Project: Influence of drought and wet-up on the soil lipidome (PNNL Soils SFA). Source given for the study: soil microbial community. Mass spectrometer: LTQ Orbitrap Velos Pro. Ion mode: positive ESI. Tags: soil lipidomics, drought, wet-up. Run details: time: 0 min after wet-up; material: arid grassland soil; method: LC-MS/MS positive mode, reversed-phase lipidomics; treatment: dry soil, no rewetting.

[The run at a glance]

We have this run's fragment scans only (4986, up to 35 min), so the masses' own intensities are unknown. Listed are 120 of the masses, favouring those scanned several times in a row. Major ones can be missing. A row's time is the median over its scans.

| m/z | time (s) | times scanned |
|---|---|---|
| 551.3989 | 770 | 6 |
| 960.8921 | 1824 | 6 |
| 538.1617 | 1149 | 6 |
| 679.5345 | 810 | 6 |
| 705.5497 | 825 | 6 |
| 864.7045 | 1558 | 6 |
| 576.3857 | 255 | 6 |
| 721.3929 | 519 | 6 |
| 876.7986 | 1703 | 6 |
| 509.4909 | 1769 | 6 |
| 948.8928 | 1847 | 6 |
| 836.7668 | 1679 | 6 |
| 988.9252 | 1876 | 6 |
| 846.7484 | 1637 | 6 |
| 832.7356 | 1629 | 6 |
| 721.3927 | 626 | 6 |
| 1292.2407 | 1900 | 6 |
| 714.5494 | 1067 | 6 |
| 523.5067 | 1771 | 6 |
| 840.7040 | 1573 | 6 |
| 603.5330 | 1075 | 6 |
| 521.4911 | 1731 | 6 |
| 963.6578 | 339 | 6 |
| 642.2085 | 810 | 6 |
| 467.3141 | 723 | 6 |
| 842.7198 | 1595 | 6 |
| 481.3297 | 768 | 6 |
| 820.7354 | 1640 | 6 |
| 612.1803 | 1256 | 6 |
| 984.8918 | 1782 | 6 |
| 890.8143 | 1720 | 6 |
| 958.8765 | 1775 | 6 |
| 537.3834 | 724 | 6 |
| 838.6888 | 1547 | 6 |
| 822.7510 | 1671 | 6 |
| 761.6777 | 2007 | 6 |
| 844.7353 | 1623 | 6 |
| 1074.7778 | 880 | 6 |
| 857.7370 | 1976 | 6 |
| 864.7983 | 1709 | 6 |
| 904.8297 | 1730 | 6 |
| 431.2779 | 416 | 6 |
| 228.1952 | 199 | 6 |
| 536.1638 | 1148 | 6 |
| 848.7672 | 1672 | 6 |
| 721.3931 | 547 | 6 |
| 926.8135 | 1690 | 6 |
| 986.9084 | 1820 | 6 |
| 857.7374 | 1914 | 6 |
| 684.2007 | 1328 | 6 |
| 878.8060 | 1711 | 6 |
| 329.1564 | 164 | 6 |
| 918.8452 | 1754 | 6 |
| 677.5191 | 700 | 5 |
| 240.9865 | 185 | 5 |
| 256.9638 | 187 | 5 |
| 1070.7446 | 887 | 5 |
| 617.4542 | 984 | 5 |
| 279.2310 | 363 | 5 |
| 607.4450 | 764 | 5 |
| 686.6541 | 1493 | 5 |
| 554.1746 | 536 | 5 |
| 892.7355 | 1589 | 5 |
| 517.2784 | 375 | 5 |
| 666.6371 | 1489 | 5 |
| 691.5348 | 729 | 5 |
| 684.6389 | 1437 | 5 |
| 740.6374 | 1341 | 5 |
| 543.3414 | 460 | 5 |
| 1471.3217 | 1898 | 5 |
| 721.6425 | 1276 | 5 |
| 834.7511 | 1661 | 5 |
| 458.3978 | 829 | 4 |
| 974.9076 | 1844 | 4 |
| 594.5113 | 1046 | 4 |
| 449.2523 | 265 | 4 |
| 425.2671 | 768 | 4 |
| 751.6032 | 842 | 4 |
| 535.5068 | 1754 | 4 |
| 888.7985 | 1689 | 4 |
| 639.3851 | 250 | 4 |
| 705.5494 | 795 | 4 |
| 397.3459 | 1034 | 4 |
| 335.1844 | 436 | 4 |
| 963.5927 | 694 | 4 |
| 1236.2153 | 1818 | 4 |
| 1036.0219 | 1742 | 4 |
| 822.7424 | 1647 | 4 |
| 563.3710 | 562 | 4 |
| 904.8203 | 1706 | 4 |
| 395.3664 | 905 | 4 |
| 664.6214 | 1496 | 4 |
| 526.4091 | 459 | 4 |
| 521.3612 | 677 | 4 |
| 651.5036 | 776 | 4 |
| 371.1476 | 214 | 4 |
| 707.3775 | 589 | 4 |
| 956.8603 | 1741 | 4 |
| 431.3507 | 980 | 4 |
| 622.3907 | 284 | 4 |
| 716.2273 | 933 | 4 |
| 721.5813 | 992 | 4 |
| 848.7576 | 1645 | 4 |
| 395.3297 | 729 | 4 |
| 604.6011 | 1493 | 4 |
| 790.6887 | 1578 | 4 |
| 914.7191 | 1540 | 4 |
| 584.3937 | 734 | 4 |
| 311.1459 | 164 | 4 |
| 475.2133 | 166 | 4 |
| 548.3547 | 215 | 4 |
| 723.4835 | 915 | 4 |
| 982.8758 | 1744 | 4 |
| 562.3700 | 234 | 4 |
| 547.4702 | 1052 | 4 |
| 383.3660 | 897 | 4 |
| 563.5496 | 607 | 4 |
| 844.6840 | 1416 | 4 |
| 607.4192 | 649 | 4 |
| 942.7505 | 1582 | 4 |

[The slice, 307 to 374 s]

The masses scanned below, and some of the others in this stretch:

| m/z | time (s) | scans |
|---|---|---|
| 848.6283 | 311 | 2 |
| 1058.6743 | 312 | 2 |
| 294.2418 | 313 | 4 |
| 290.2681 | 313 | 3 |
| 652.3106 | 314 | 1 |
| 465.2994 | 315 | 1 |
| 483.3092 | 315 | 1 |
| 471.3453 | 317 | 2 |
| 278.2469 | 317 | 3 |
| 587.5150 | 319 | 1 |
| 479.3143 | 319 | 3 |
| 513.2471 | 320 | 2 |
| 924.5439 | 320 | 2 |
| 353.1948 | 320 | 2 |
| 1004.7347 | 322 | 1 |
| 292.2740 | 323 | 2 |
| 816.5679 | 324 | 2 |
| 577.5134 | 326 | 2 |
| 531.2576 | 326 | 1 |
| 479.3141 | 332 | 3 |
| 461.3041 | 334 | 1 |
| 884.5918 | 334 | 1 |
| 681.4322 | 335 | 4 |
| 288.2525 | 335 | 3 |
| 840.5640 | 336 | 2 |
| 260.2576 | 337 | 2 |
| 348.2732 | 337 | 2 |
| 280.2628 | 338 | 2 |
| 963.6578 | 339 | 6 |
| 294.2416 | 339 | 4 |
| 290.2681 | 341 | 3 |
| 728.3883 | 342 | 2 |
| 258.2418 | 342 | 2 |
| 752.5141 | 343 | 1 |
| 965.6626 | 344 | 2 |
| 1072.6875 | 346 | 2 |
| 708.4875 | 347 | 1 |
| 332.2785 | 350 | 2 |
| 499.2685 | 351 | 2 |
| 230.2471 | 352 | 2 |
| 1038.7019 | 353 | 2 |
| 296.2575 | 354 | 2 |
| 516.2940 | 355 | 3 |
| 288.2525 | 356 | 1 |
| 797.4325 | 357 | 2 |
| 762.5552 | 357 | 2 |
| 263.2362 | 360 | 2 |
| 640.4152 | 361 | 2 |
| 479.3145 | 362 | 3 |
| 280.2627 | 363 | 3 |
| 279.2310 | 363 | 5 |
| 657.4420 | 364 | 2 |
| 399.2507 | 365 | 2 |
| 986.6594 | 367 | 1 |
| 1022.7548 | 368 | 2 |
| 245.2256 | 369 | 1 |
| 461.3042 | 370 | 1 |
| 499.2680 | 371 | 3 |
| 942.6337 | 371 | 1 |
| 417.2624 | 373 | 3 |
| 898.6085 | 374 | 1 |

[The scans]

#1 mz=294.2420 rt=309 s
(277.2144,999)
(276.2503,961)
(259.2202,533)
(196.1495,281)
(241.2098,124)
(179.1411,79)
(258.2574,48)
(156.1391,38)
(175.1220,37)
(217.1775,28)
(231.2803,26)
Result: Mass differences fit NH3 to 277.2144. Best ion formula, uncertain: C18H32NO2+. Much of the strong signal is not assigned to this ion.

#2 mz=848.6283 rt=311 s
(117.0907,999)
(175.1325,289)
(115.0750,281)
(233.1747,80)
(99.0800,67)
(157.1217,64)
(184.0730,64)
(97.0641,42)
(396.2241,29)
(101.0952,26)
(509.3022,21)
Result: [M+NH4]+ of C42H86O15, probably CC(O)COC(C)COC(C)COC(C)COC(C)COC(C)COC(C)COC(C)COC(C)COC(C)COC(C)COC(C)COC(C)COC(C)CO.
Possible structures for C42H86O15 [M+NH4]+ (probability): CC(O)COC(C)COC(C)COC(C)COC(C)COC(C)COC(C)COC(C)COC(C)COC(C)COC(C)COC(C)COC(C)COC(C)CO: 77%; something else: 23%

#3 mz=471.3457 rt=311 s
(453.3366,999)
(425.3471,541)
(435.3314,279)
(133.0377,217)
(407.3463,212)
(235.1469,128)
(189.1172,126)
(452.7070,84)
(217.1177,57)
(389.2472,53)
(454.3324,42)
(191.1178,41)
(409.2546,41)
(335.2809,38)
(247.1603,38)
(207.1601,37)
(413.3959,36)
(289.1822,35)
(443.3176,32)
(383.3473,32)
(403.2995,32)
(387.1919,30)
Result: Mass differences fit H2O to 453.3366. Ion C30H47O4+, likely [M+H]+ of C30H46O4; structure open.

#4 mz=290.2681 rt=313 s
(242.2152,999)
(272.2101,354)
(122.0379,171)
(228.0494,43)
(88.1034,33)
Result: Best ion formula, uncertain: C16H36NO3+. Much of the strong signal is not assigned to this ion.

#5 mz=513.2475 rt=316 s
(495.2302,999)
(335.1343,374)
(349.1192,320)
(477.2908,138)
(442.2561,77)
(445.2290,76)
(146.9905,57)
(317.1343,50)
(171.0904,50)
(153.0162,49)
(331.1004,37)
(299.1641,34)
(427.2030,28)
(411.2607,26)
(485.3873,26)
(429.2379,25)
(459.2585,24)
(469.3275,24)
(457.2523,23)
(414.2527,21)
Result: Best ion formula, uncertain: C30H33N4O4+.

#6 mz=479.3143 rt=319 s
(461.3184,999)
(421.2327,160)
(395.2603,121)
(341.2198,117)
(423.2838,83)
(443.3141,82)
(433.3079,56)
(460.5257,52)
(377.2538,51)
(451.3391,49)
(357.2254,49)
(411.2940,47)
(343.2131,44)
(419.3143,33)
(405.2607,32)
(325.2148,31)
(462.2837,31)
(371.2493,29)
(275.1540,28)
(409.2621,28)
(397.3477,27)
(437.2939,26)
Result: Best ion formula, uncertain: C31H43O4+. This ion alone may not settle the call. Much of the strong signal is not assigned to this ion.

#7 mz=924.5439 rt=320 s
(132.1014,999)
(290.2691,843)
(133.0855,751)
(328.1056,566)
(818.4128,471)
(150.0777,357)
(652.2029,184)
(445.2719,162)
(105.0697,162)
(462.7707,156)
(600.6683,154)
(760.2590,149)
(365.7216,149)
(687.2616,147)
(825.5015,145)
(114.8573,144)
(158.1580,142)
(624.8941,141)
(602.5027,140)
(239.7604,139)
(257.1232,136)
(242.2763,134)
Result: Low-mass fragments fit 133.0855 C6H13O3+, 132.1014 C6H14NO2+, 105.0697 C8H9+. Possible markers: 133.0855 (polyethylene glycol unit).

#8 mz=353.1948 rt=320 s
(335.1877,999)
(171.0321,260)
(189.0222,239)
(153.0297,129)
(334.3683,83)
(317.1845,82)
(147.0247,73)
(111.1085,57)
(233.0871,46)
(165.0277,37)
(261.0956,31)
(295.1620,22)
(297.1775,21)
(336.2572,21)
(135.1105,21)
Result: The ion is C19H29O6+. A better scan would help confirm this.

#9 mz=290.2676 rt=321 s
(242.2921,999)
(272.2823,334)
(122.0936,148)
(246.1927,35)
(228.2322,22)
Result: The ion is C16H36NO3+. A better scan would help confirm this. Much of the strong signal is not assigned to this ion.

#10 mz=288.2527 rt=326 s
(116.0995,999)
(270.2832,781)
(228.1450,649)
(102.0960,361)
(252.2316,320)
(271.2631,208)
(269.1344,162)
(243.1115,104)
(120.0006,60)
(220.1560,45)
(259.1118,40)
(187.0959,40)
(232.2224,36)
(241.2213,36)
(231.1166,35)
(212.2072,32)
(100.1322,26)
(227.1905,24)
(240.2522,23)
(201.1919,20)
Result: Mass differences fit 2 H2O to 252.2316. Best ion formula, uncertain: C16H34NO3+. Much of the strong signal is not assigned to this ion.

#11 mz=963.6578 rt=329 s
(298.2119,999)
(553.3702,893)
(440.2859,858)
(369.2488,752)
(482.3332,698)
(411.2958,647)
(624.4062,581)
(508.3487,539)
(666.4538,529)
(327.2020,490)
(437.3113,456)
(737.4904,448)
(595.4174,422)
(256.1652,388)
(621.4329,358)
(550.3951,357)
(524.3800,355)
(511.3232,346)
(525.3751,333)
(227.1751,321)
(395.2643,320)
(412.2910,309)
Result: Ion C48H87N10O10+, likely [2M+H]+ of C24H43N5O5; structure open. Likely class: Carboxylic acids and derivatives. This ion alone may not settle the call.

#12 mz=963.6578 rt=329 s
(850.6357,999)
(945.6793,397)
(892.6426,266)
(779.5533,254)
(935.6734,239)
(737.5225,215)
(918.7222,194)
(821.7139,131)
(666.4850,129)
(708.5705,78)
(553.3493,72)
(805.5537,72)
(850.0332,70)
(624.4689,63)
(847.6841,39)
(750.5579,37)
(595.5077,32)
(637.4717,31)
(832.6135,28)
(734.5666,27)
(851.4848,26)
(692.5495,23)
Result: Ion C48H87N10O10+, likely [2M+H]+ of C24H43N5O5; structure open. This ion alone may not settle the call.

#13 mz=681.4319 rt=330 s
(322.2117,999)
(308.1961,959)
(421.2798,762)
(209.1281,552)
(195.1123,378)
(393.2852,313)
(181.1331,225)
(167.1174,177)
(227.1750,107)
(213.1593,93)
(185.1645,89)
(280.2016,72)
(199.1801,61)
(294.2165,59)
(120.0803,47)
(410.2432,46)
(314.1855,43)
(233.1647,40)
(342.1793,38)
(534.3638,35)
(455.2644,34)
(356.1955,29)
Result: Best ion formula, uncertain: C37H57N6O6+.

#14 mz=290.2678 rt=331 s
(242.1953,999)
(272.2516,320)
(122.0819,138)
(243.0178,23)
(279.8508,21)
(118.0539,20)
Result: Best ion formula, uncertain: C16H36NO3+. A better scan would help confirm this. Much of the strong signal is not assigned to this ion.

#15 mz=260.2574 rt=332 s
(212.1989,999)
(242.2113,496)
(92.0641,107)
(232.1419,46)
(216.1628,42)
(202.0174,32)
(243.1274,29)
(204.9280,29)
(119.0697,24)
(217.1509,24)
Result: Best ion formula, uncertain: C15H34NO2+.

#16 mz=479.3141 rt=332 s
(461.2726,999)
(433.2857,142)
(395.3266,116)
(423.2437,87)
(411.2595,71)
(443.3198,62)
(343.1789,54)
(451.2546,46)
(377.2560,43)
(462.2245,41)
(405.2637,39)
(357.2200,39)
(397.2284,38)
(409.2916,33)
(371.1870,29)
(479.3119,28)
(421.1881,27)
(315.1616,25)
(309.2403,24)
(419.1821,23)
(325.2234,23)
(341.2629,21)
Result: Best ion formula, uncertain: C31H43O4+. This ion alone may not settle the call. Much of the strong signal is not assigned to this ion.

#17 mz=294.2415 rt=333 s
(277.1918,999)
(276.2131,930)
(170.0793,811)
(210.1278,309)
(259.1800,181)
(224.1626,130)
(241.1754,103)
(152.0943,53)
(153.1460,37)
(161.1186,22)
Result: Best ion formula, uncertain: C18H32NO2+. A better scan would help confirm this. Much of the strong signal is not assigned to this ion.

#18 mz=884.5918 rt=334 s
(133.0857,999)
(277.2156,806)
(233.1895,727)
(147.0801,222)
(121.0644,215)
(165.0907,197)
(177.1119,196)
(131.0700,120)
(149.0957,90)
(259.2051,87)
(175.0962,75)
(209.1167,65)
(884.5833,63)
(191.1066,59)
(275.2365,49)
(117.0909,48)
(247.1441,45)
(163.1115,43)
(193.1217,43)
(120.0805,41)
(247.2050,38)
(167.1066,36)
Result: Ion C44H86NO16+, likely [M+NH4]+ of C44H82O16; structure open.
Possible structures for C44H82O16 [M+NH4]+ (probability): CC(C)(C)CC(C)(C)c1ccc(OCCOCCOCCOCCOCCOCCOCCOCCOCCOCCOCCOCCOCCOCCOCCO)cc1: 42%; CCCCCCCCc1ccc(OCCOCCOCCOCCOCCOCCOCCOCCOCCOCCOCCOCCOCCOCCOCCO)cc1: 12%; something else: 46%

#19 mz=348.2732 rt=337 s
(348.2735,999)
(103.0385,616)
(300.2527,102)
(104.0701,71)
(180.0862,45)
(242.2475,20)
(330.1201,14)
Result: Best ion formula, uncertain: C18H38NO5+.

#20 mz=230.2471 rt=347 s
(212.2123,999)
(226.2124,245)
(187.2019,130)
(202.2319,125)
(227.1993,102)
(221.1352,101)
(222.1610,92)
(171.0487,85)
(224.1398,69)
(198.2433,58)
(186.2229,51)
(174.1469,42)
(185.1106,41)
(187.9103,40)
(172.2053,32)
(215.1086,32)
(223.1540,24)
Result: The ion is C14H32NO+.

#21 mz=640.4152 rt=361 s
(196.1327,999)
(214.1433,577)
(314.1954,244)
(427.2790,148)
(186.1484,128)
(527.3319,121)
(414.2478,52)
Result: C33H57N3O9, seen as [M+H]+. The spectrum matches Enniatin B, CC(C)C1OC(=O)C(C(C)C)N(C)C(=O)C(C(C)C)OC(=O)C(C(C)C)N(C)C(=O)C(C(C)C)OC(=O)C(C(C)C)N(C)C1=O (MSI level 2).

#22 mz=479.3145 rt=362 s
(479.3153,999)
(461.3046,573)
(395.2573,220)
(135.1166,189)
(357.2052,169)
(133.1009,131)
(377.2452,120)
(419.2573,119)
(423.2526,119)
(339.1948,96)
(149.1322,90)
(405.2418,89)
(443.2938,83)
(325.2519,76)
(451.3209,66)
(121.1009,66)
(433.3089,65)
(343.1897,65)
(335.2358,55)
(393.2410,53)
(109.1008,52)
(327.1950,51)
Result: The ion is C31H43O4+. This ion alone may not settle the call.

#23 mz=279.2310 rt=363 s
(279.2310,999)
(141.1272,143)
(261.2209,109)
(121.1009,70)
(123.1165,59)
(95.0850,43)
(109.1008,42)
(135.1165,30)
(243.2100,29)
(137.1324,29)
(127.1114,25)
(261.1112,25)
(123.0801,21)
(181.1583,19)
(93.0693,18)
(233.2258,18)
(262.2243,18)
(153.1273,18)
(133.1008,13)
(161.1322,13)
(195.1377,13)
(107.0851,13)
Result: The ion is C18H31O2+.

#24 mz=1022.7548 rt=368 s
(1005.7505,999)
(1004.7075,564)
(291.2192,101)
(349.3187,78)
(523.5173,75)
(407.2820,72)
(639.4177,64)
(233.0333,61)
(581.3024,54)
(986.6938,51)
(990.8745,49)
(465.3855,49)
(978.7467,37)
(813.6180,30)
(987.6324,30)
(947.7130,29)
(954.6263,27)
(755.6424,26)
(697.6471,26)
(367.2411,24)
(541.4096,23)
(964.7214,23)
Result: Best ion formula, uncertain: C51H108NO18+. A better scan would help confirm this.

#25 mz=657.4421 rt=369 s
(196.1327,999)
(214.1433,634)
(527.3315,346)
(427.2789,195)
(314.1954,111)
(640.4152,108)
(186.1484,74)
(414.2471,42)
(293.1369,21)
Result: Appears at about the same time as scan 21, and together they fit one molecule, C33H57N3O9, as [M+H]+ there and [M+NH4]+ here. C33H57N3O9, [M+NH4]+: Enniatin B or an isomer (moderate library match). CC(C)C1OC(=O)C(C(C)C)N(C)C(=O)C(C(C)C)OC(=O)C(C(C)C)N(C)C(=O)C(C(C)C)OC(=O)C(C(C)C)N(C)C1=O

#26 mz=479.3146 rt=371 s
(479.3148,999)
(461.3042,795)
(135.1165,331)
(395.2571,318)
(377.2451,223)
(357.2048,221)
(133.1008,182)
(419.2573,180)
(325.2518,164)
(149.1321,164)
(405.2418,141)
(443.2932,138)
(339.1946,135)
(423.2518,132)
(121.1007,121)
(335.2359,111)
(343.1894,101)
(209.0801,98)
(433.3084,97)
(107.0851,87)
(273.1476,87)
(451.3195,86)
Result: The ion is C31H43O4+. This ion alone may not settle the call.

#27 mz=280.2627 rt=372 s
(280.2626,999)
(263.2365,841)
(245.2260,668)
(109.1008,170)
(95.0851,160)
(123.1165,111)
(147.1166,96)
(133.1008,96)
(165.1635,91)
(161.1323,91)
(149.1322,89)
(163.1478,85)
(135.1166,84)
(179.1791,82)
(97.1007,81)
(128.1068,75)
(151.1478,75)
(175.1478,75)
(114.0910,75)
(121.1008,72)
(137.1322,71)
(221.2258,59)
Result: The ion is C18H34NO+.

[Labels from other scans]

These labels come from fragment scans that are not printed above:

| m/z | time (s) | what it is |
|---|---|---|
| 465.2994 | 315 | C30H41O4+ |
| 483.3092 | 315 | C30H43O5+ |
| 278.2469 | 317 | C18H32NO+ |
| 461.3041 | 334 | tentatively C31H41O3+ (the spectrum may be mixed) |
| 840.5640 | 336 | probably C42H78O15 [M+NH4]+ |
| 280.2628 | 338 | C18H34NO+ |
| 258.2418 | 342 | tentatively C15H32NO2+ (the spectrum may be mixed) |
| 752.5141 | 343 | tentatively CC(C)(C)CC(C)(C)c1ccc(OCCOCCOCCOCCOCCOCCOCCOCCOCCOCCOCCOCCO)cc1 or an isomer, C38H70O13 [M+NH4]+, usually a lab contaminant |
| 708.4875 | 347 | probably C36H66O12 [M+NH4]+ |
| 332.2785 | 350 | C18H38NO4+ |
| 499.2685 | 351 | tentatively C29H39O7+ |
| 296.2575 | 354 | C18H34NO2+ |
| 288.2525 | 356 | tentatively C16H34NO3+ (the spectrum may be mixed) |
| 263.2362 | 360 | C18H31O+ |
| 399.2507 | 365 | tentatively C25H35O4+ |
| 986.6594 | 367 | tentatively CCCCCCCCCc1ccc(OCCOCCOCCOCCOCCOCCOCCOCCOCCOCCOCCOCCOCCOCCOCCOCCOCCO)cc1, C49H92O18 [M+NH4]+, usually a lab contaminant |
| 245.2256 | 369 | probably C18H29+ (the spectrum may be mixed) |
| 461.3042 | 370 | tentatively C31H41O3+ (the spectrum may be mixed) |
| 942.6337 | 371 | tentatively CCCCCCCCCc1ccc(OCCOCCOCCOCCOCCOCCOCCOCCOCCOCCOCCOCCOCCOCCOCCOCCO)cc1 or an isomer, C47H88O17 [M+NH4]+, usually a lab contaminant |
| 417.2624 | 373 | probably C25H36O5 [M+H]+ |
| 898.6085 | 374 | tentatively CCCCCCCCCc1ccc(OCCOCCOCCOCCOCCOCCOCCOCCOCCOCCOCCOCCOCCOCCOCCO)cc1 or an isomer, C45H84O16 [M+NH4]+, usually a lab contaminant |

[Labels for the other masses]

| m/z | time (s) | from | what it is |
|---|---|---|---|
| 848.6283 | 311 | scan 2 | likely CC(O)COC(C)COC(C)COC(C)COC(C)COC(C)COC(C)COC(C)COC(C)COC(C)COC(C)COC(C)COC(C)COC(C)CO, C42H86O15 [M+NH4]+, usually a lab contaminant |
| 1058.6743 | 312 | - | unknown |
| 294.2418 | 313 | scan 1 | tentatively C18H32NO2+ (the spectrum may be mixed) |
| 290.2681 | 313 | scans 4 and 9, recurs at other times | tentatively C16H36NO3+ (the spectrum may be mixed) (perhaps background, or a peak's tail) |
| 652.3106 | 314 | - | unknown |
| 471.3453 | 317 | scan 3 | probably C30H46O4 [M+H]+ |
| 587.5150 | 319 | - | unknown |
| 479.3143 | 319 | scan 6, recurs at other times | tentatively C31H43O4+ (the spectrum may be mixed) (perhaps background, or a peak's tail) |
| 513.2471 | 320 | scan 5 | tentatively C30H33N4O4+ |
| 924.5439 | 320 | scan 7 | unknown |
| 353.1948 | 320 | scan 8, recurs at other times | probably C19H29O6+ (perhaps background, or a peak's tail) |
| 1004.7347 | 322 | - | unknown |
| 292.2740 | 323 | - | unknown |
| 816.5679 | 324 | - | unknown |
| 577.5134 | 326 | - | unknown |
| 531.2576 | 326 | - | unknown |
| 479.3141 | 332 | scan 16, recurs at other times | tentatively C31H43O4+ (the spectrum may be mixed) (perhaps background, or a peak's tail) |
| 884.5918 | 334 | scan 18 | probably C44H82O16 [M+NH4]+ |
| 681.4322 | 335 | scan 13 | tentatively C37H57N6O6+ |
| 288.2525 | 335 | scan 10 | tentatively C16H34NO3+ (the spectrum may be mixed) |
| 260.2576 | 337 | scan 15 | tentatively C15H34NO2+ |
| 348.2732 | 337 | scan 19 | tentatively C18H38NO5+ |
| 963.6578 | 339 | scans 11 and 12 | probably C24H43N5O5 [2M+H]+ |
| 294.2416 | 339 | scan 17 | tentatively C18H32NO2+ (the spectrum may be mixed) |
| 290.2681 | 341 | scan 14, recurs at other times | tentatively C16H36NO3+ (the spectrum may be mixed) (perhaps background, or a peak's tail) |
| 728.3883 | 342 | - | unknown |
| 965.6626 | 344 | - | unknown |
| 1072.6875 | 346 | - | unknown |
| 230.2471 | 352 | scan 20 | C14H32NO+ |
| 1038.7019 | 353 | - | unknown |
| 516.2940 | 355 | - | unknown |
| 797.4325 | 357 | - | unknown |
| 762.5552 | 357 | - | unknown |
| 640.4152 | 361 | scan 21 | putatively Enniatin B, C33H57N3O9 [M+H]+ |
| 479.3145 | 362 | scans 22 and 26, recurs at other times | probably C31H43O4+ (perhaps background, or a peak's tail) |
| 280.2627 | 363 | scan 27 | C18H34NO+ |
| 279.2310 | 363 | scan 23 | C18H31O2+ |
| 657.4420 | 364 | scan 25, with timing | probably [M+NH4]+ of the molecule that gives 640.4152 (putatively Enniatin B) |
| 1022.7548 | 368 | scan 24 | tentatively C51H108NO18+ |
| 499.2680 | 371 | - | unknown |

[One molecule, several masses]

- At 361 s, 2 masses probably come from one molecule, putatively Enniatin B (C33H57N3O9): 640.4152 [M+H]+ and 657.4420 [M+NH4]+.